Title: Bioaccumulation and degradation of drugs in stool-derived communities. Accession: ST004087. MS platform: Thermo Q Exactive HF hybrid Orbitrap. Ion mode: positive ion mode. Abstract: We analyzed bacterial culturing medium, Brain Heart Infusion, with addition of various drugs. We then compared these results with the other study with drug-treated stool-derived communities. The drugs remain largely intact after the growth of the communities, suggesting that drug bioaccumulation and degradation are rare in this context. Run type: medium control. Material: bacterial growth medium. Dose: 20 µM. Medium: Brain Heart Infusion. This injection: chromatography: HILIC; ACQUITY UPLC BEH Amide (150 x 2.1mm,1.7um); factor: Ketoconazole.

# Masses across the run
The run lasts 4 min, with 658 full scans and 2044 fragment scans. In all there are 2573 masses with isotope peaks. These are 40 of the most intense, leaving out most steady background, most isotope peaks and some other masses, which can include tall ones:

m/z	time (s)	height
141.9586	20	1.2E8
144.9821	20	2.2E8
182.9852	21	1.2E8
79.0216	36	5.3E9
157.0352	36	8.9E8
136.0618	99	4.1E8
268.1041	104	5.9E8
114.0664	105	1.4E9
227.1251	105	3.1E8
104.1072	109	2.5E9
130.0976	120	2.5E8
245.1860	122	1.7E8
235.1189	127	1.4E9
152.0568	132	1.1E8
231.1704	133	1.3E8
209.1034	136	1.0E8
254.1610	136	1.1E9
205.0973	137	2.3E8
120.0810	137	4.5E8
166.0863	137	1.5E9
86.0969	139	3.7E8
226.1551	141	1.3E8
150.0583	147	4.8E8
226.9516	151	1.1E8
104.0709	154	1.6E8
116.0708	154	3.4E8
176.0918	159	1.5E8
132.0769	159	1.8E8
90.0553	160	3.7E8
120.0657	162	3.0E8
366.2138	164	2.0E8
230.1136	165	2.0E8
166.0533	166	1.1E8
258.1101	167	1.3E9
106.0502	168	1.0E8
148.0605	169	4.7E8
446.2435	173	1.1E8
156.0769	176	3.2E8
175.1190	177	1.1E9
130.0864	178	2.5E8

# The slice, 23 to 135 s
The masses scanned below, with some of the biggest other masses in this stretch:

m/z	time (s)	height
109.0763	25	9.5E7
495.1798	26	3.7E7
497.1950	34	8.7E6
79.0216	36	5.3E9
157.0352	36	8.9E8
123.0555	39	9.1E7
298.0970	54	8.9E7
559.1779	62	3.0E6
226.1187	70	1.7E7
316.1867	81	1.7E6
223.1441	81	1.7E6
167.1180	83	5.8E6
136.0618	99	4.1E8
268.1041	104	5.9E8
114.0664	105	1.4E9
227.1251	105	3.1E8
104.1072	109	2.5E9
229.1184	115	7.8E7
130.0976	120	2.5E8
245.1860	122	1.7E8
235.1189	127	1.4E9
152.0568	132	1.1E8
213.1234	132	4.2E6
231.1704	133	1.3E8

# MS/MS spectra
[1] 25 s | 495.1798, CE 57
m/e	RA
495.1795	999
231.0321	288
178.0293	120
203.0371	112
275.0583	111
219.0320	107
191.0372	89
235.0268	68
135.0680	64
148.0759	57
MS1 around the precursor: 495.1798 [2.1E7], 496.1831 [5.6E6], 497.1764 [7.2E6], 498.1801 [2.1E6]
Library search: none. No confident formula. Low-mass fragments fit 148.0759 C9H10NO+.

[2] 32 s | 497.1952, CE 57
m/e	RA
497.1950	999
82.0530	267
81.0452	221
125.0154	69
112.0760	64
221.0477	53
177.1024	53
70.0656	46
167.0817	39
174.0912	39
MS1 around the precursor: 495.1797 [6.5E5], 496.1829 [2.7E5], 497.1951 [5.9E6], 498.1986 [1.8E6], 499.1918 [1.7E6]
[M+H]+ of C26H29ClN4O4; a weak lead is CC(=O)N1CCN(c2ccc(OCC3COC(Cn4ccnc4)(c4ccc(Cl)cc4)O3)cc2)CC1 or something close to it. Confidence 0.52.
Peaks: m/z 70.0656 C4H8N+; m/z 81.0452 C4H5N2+; m/z 112.0760 C6H10NO+; m/z 125.0154 C7H6Cl+; m/z 167.0817 C8H11N2O2+; m/z 174.0912 C11H12NO+; m/z 177.1024 C10H13N2O+; m/z 221.0477 C11H10ClN2O+; m/z 497.1950 C26H30ClN4O4+ precursor
Structure candidates for C26H29ClN4O4 [M+H]+, most likely first: 0.35 CC(=O)N1CCN(c2ccc(OCC3COC(Cn4ccnc4)(c4ccc(Cl)cc4)O3)cc2)CC1; 0.22 CC(=O)N1CCN(c2ccc(OCC3COC(Cn4ccnc4)(c4ccccc4Cl)O3)cc2)CC1; 0.43 not listed

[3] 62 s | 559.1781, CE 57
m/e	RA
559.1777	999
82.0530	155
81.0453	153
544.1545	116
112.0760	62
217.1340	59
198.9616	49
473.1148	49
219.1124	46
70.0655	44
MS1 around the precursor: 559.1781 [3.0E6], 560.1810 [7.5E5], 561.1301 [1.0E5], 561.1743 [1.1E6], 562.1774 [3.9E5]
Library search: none. No confident formula. Low-mass fragments fit 112.0760 C6H10NO+, 81.0453 C4H5N2+, 70.0655 C4H8N+. Possible markers: 70.0655 (proline immonium).

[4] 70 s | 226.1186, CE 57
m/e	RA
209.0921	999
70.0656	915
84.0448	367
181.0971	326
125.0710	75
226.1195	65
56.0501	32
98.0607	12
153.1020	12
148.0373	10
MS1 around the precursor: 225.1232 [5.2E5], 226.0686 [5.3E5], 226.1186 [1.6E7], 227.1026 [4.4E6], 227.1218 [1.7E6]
Ion C10H16N3O3+, likely [M+H]+ of C10H15N3O3; structure open. Confidence 0.87. Likely class: Carboxylic acids and derivatives.
Peaks: m/z 70.0656 C4H8N+; m/z 84.0448 C4H6NO+; m/z 125.0710 C6H9N2O+; m/z 181.0971 C9H13N2O2+; m/z 209.0921 C10H13N2O3+; m/z 226.1195 C10H16N3O3+ precursor
Structure candidates for C10H15N3O3 [M+H]+, most likely first: 0.20 NC(=O)CCC1NC(=O)C2CCCN2C1=O (in silico); 0.04 NC(=O)C1CCC(=O)N2CCCC2C(=O)N1; 0.03 NC(=O)C1CCCN1C(=O)C1CCC(=O)N1; 0.73 not listed

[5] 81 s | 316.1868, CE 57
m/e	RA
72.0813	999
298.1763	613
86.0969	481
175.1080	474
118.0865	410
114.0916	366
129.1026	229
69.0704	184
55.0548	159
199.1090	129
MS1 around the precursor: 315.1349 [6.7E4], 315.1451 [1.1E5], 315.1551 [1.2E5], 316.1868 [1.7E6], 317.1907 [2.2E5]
Ion C14H26N3O5+, likely [M+H]+ of C14H25N3O5; structure open. Confidence 0.99. Likely class: Carboxylic acids and derivatives.
Peaks: m/z 55.0548 C4H7+; m/z 69.0704 C5H9+; m/z 72.0813 C4H10N+; m/z 86.0969 C5H12N+; m/z 114.0916 C6H12NO+; m/z 118.0865 C5H12NO2+; m/z 129.1026 C6H13N2O+; m/z 175.1080 C7H15N2O3+; m/z 199.1090 C9H15N2O3+; m/z 298.1763 C14H24N3O4+
Structure candidates for C14H25N3O5 [M+H]+, most likely first: 0.12 CCC(C)C(NC=O)C(=O)NCC(=O)NC(C(=O)O)C(C)C (in silico); 0.88 not listed

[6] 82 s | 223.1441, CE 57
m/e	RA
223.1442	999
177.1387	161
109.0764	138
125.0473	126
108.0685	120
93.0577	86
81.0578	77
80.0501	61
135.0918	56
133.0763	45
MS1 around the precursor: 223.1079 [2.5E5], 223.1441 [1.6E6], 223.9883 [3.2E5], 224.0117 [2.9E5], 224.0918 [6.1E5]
Composition C12H19N2O2+; not identified further. Confidence 1.00. Likely class: Carboxylic acids and derivatives.
Peaks: m/z 80.0501 C5H6N+; m/z 93.0577 C6H7N+•; m/z 108.0685 C6H8N2+•; m/z 109.0764 C6H9N2+; m/z 125.0473 C6H7NO2+•; m/z 133.0763 C8H9N2+; m/z 135.0918 C8H11N2+; m/z 177.1387 C11H17N2+; m/z 223.1442 C12H19N2O2+ precursor

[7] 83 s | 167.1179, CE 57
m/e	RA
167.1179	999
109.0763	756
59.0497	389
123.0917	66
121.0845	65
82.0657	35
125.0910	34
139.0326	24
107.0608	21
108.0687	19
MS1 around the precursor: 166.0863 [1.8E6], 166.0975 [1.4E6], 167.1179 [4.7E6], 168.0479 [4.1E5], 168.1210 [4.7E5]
Composition C9H15N2O+; not identified further. Confidence 0.97.
Peaks: m/z 59.0497 C3H7O+; m/z 82.0657 C5H8N+; m/z 109.0763 C6H9N2+; m/z 123.0917 C7H11N2+; m/z 167.1179 C9H15N2O+ precursor

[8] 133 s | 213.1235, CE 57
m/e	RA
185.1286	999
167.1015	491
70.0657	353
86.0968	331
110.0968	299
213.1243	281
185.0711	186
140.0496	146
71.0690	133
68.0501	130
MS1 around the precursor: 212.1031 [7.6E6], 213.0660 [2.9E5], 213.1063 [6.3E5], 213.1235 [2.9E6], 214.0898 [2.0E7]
Ion C10H17N2O3+, likely [M+H]+ of C10H16N2O3; structure open. Confidence 0.75.
Peaks: m/z 68.0501 C4H6N+; m/z 70.0657 C4H8N+; m/z 86.0968 C5H12N+; m/z 110.0968 C7H12N+; m/z 185.1286 C9H17N2O2+; m/z 213.1243 C10H17N2O3+ precursor

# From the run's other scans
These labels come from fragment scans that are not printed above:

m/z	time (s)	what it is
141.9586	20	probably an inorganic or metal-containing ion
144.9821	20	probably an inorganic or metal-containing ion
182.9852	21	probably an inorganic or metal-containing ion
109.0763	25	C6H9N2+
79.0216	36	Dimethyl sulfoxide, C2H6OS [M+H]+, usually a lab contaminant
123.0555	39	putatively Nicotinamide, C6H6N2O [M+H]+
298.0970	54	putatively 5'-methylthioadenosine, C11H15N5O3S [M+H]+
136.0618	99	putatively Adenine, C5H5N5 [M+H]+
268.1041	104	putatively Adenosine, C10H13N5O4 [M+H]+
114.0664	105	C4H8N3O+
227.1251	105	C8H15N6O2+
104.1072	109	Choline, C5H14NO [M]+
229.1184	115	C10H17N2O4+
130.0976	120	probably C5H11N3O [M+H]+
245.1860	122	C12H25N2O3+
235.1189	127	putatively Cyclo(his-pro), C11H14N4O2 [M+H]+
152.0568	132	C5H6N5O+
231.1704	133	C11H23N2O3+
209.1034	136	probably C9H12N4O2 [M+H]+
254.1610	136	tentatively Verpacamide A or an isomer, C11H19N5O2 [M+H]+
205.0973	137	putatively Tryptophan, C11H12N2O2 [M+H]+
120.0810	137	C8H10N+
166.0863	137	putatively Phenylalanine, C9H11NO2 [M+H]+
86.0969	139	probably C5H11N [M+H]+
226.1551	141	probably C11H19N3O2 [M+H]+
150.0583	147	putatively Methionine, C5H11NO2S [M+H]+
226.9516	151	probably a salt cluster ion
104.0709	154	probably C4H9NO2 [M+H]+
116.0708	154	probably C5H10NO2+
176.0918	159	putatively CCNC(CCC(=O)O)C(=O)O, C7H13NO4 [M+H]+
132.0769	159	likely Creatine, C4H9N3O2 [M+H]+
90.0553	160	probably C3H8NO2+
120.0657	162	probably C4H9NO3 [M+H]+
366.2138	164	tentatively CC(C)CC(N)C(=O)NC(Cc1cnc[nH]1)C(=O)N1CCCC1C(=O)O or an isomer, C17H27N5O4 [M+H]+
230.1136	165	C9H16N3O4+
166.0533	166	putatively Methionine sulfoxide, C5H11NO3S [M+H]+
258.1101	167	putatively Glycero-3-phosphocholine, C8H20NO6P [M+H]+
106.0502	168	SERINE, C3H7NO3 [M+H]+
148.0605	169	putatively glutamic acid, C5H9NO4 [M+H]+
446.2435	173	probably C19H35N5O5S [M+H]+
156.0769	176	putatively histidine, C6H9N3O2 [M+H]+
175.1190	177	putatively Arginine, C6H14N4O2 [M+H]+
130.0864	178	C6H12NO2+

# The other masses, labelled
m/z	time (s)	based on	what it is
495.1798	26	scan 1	unknown
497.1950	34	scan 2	tentatively CC(=O)N1CCN(c2ccc(OCC3COC(Cn4ccnc4)(c4ccc(Cl)cc4)O3)cc2)CC1 or an isomer, C26H29ClN4O4 [M+H]+
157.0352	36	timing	probably [2M+H]+ of the molecule that gives 79.0216 (Dimethyl sulfoxide), usually a lab contaminant
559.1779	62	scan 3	unknown
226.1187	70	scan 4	probably C10H15N3O3 [M+H]+
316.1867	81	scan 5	probably C14H25N3O5 [M+H]+
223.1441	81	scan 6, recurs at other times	C12H19N2O2+ (perhaps background, or a peak's tail)
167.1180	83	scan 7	C9H15N2O+
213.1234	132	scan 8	probably C10H16N2O3 [M+H]+

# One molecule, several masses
- At 36 s, 2 masses probably come from one molecule, Dimethyl sulfoxide (C2H6OS), usually a lab contaminant: 79.0216 [M+H]+ and 157.0352 [2M+H]+.